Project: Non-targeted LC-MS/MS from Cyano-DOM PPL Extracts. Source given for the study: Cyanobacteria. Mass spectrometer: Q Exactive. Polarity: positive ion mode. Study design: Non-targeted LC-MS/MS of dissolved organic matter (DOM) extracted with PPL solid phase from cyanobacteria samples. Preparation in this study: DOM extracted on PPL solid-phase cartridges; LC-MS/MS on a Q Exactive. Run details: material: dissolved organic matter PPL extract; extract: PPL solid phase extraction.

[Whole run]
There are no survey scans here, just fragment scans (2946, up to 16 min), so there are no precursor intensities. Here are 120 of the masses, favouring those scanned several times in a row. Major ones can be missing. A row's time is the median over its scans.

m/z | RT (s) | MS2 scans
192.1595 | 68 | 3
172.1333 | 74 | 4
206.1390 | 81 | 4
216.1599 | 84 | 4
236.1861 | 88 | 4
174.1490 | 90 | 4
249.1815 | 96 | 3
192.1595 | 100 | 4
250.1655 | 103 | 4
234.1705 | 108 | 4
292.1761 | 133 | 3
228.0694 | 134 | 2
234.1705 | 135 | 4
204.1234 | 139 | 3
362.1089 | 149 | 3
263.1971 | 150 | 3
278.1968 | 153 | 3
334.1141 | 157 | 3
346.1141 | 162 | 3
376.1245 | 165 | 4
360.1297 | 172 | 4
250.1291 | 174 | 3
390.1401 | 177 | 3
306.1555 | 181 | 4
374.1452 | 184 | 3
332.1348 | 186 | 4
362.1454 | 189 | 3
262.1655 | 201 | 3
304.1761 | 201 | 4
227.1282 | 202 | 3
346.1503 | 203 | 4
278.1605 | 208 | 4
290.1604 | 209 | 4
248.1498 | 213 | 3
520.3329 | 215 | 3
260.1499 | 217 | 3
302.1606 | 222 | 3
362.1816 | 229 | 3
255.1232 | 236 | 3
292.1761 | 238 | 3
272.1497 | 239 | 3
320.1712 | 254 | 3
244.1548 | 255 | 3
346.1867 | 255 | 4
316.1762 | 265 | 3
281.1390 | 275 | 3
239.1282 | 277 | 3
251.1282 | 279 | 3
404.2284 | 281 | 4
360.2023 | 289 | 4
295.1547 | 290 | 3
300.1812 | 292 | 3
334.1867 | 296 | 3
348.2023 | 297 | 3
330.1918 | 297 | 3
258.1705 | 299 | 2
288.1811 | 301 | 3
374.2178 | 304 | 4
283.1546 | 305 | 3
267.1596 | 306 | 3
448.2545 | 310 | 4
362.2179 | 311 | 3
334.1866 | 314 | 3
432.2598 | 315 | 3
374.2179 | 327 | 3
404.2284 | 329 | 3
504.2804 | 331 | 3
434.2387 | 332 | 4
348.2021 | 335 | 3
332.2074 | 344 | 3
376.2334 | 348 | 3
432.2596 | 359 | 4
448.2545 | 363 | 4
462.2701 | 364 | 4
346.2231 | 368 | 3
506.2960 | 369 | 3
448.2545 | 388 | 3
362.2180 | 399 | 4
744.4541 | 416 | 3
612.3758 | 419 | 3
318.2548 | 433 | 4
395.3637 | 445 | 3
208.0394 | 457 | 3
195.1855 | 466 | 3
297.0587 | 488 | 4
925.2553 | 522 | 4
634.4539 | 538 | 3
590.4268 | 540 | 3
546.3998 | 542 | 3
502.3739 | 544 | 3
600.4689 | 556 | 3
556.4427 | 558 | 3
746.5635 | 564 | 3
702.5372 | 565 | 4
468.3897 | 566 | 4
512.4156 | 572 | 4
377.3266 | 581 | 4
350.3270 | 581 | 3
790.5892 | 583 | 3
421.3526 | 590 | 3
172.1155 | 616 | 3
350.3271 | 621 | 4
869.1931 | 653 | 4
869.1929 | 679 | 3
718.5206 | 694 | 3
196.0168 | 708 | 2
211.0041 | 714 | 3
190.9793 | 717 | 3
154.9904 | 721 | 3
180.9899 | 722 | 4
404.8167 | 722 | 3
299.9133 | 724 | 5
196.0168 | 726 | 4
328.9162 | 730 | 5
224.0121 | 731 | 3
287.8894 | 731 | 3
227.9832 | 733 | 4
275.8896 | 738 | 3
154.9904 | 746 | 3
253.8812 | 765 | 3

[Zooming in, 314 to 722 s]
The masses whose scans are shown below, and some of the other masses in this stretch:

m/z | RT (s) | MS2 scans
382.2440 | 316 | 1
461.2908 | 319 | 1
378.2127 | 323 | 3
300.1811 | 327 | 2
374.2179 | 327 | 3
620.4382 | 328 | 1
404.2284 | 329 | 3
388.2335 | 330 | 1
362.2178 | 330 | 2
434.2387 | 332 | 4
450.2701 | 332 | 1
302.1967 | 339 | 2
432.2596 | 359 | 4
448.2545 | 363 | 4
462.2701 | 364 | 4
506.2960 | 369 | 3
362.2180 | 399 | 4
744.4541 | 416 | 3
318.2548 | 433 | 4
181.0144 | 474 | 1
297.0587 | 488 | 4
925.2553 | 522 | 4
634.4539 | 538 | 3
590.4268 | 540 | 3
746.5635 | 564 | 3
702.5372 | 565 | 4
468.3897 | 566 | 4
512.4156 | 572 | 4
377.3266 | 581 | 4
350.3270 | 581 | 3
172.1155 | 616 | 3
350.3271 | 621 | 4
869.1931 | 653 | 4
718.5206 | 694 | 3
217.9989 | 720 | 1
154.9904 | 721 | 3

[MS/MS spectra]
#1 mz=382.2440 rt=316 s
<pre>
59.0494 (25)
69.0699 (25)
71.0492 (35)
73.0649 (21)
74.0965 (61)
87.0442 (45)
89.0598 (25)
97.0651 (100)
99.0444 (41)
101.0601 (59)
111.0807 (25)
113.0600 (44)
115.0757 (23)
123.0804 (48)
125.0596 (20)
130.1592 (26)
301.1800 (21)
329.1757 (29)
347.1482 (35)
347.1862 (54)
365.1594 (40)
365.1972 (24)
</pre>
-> Tentative composition C17H36NO8+.
Assigned peaks: 125.0596 C7H9O2+; 123.0804 C8H11O+; 115.0757 C6H11O2+; 113.0600 C6H9O2+; 111.0807 C7H11O+; 101.0601 C5H9O2+; 99.0444 C5H7O2+; 97.0651 C6H9O+; 89.0598 C4H9O2+; 87.0442 C4H7O2+; 73.0649 C4H9O+; 71.0492 C4H7O+; 69.0699 C5H9+; 59.0494 C3H7O+

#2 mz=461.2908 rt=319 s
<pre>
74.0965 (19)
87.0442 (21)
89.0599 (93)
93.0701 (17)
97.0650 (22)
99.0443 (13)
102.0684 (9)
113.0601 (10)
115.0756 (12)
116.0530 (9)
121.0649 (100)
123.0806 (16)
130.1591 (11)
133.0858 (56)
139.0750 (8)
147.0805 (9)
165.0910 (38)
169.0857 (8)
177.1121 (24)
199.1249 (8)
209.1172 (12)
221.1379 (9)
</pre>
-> Low-mass fragments fit 130.1591 C8H20N+, 93.0701 C7H9+, 89.0599 C4H9O2+, 87.0442 C4H7O2+, 74.0965 C4H12N+. Commonly read as 89.0599 (polyethylene glycol unit), though other structures fit.

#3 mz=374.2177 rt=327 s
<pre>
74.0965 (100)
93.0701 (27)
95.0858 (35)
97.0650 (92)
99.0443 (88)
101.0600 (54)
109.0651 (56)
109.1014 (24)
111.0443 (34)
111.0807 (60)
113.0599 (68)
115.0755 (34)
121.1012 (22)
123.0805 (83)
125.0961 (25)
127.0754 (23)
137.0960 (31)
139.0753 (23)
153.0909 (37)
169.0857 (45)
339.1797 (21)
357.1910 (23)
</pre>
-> Composition C18H32NO7+; not identified further.
Assigned peaks: 357.1910 C18H29O7+; 339.1797 C18H27O6+; 169.0857 C9H13O3+; 153.0909 C9H13O2+; 139.0753 C8H11O2+; 137.0960 C9H13O+; 127.0754 C7H11O2+; 125.0961 C8H13O+; 123.0805 C8H11O+; 121.1012 C9H13+; 115.0755 C6H11O2+; 113.0599 C6H9O2+; 111.0807 C7H11O+; 111.0443 C6H7O2+; 109.1014 C8H13+; 109.0651 C7H9O+; 101.0600 C5H9O2+; 99.0443 C5H7O2+; 97.0650 C6H9O+; 95.0858 C7H11+; 93.0701 C7H9+

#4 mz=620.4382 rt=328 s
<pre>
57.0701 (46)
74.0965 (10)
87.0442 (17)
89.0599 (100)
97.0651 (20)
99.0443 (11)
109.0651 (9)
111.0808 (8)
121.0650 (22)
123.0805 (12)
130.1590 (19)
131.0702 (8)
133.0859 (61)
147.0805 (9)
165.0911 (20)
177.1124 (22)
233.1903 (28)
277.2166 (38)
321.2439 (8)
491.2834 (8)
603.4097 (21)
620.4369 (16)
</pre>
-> Composition C32H62NO10+; not identified further.
Assigned peaks: 620.4369 precursor; 603.4097 C32H59O10+; 491.2834 C24H43O10+; 321.2439 C20H33O3+; 277.2166 C18H29O2+; 233.1903 C16H25O+; 177.1124 C8H17O4+; 165.0911 C10H13O2+; 147.0805 C10H11O+; 133.0859 C6H13O3+; 131.0702 C6H11O3+; 123.0805 C8H11O+; 121.0650 C8H9O+; 111.0808 C7H11O+; 109.0651 C7H9O+; 99.0443 C5H7O2+; 97.0651 C6H9O+; 89.0599 C4H9O2+; 87.0442 C4H7O2+; 57.0701 C4H9+

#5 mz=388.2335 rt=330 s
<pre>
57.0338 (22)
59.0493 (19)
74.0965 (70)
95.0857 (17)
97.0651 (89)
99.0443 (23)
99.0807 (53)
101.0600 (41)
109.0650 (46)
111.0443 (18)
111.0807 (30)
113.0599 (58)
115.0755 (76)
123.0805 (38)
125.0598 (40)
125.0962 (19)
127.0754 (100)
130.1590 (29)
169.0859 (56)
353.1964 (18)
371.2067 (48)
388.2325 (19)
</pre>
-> Composition C19H34NO7+; not identified further.
Assigned peaks: 388.2325 precursor; 371.2067 C19H31O7+; 353.1964 C19H29O6+; 169.0859 C9H13O3+; 127.0754 C7H11O2+; 125.0962 C8H13O+; 125.0598 C7H9O2+; 123.0805 C8H11O+; 115.0755 C6H11O2+; 113.0599 C6H9O2+; 111.0807 C7H11O+; 111.0443 C6H7O2+; 109.0650 C7H9O+; 101.0600 C5H9O2+; 99.0807 C6H11O+; 99.0443 C5H7O2+; 97.0651 C6H9O+; 95.0857 C7H11+; 59.0493 C3H7O+; 57.0338 C3H5O+

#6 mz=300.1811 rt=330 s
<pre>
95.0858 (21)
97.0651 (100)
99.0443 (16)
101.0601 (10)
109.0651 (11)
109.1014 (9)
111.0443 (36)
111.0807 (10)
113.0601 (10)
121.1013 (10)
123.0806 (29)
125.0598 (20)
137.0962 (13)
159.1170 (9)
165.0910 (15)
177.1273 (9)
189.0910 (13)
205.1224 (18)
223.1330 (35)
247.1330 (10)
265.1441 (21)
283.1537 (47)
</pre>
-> Ion C15H26NO5+, likely [M+NH4]+ of C15H22O5; structure open.
Assigned peaks: 283.1537 C15H23O5+; 265.1441 C15H21O4+; 247.1330 C15H19O3+; 223.1330 C13H19O3+; 205.1224 C13H17O2+; 189.0910 C12H13O2+; 177.1273 C12H17O+; 165.0910 C10H13O2+; 159.1170 C12H15+; 137.0962 C9H13O+; 125.0598 C7H9O2+; 123.0806 C8H11O+; 121.1013 C9H13+; 113.0601 C6H9O2+; 111.0807 C7H11O+; 111.0443 C6H7O2+; 109.1014 C8H13+; 109.0651 C7H9O+; 101.0601 C5H9O2+; 99.0443 C5H7O2+; 97.0651 C6H9O+; 95.0858 C7H11+

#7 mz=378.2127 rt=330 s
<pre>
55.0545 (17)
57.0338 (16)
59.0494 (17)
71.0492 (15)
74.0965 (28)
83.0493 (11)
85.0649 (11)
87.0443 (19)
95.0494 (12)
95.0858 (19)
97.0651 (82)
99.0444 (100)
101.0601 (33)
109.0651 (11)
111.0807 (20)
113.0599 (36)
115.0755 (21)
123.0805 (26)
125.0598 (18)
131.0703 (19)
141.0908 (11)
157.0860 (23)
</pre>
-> Composition C17H32NO8+; not identified further.
Assigned peaks: 157.0860 C8H13O3+; 141.0908 C8H13O2+; 131.0703 C6H11O3+; 125.0598 C7H9O2+; 123.0805 C8H11O+; 115.0755 C6H11O2+; 113.0599 C6H9O2+; 111.0807 C7H11O+; 109.0651 C7H9O+; 101.0601 C5H9O2+; 99.0444 C5H7O2+; 97.0651 C6H9O+; 95.0858 C7H11+; 95.0494 C6H7O+; 87.0443 C4H7O2+; 85.0649 C5H9O+; 83.0493 C5H7O+; 71.0492 C4H7O+; 59.0494 C3H7O+; 57.0338 C3H5O+; 55.0545 C4H7+

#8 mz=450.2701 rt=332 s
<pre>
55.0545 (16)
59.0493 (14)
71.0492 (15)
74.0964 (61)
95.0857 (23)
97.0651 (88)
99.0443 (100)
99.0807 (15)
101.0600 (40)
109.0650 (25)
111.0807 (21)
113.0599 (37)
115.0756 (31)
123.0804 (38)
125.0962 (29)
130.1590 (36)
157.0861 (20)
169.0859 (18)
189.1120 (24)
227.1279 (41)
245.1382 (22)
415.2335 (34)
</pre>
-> Composition C21H40NO9+; not identified further.
Assigned peaks: 415.2335 C21H35O8+; 245.1382 C12H21O5+; 227.1279 C12H19O4+; 189.1120 C9H17O4+; 169.0859 C9H13O3+; 157.0861 C8H13O3+; 125.0962 C8H13O+; 123.0804 C8H11O+; 115.0756 C6H11O2+; 113.0599 C6H9O2+; 111.0807 C7H11O+; 109.0650 C7H9O+; 101.0600 C5H9O2+; 99.0807 C6H11O+; 99.0443 C5H7O2+; 97.0651 C6H9O+; 95.0857 C7H11+; 71.0492 C4H7O+; 59.0493 C3H7O+; 55.0545 C4H7+

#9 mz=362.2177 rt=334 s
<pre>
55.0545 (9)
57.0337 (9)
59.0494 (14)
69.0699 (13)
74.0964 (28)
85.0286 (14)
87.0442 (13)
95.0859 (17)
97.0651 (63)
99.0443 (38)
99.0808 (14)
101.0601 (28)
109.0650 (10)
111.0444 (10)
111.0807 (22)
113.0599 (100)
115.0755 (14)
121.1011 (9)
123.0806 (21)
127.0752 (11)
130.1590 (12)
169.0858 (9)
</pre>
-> Composition C17H32NO7+; not identified further.
Assigned peaks: 169.0858 C9H13O3+; 127.0752 C7H11O2+; 123.0806 C8H11O+; 121.1011 C9H13+; 115.0755 C6H11O2+; 113.0599 C6H9O2+; 111.0807 C7H11O+; 111.0444 C6H7O2+; 109.0650 C7H9O+; 101.0601 C5H9O2+; 99.0808 C6H11O+; 99.0443 C5H7O2+; 97.0651 C6H9O+; 95.0859 C7H11+; 87.0442 C4H7O2+; 85.0286 C4H5O2+; 69.0699 C5H9+; 59.0494 C3H7O+; 57.0337 C3H5O+; 55.0545 C4H7+

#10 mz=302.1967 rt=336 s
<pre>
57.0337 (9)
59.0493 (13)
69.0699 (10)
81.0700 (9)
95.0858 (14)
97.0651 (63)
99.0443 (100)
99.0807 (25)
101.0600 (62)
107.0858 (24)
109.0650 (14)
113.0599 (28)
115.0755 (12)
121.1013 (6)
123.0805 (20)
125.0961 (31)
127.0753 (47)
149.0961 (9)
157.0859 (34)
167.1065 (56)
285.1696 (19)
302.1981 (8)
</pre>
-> Composition C15H28NO5+; not identified further.
Assigned peaks: 302.1981 precursor; 285.1696 C15H25O5+; 167.1065 C10H15O2+; 157.0859 C8H13O3+; 149.0961 C10H13O+; 127.0753 C7H11O2+; 125.0961 C8H13O+; 123.0805 C8H11O+; 121.1013 C9H13+; 115.0755 C6H11O2+; 113.0599 C6H9O2+; 109.0650 C7H9O+; 107.0858 C8H11+; 101.0600 C5H9O2+; 99.0807 C6H11O+; 99.0443 C5H7O2+; 97.0651 C6H9O+; 95.0858 C7H11+; 81.0700 C6H9+; 69.0699 C5H9+; 59.0493 C3H7O+; 57.0337 C3H5O+

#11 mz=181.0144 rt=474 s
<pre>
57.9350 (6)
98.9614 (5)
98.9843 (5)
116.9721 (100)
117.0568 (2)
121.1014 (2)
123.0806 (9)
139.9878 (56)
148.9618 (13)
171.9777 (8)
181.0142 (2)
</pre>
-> Likely inorganic or metal-containing ion.

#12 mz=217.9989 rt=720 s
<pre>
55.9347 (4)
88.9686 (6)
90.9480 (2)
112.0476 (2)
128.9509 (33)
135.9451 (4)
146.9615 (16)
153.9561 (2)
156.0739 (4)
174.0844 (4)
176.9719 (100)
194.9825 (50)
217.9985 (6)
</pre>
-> Likely inorganic or metal-containing ion.

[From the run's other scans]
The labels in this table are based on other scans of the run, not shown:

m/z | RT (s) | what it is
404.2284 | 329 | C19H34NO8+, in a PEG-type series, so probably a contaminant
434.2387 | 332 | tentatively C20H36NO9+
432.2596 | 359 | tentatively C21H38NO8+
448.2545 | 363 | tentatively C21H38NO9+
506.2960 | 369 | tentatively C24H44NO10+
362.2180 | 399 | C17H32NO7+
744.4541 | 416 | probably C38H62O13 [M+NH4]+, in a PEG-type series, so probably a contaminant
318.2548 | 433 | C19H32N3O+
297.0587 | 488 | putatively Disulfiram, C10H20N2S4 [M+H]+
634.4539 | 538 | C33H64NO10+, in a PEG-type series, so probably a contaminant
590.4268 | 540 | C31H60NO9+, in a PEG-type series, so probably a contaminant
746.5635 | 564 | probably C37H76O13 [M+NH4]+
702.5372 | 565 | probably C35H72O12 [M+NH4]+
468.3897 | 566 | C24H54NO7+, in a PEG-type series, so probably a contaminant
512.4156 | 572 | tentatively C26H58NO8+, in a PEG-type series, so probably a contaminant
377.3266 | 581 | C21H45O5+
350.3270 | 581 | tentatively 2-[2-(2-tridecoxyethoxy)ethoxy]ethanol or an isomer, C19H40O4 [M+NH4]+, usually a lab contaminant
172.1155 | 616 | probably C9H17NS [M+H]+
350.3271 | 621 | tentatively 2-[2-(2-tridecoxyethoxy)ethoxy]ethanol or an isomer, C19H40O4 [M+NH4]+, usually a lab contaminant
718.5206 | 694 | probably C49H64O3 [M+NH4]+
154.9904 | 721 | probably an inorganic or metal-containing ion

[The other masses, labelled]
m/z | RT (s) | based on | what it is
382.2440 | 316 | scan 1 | tentatively C17H36NO8+
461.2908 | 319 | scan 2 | unlabelled
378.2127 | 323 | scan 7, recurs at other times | C17H32NO8+ (perhaps background, or a peak's tail)
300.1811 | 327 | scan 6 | probably C15H22O5 [M+NH4]+
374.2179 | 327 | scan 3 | C18H32NO7+
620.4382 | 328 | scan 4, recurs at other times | C32H62NO10+ (perhaps background, or a peak's tail)
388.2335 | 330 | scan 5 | C19H34NO7+
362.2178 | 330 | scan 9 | C17H32NO7+
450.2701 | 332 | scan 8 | C21H40NO9+
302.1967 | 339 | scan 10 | C15H28NO5+
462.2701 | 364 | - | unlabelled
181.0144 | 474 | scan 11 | probably an inorganic or metal-containing ion
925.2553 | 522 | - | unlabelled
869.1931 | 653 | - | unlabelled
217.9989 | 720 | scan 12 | probably an inorganic or metal-containing ion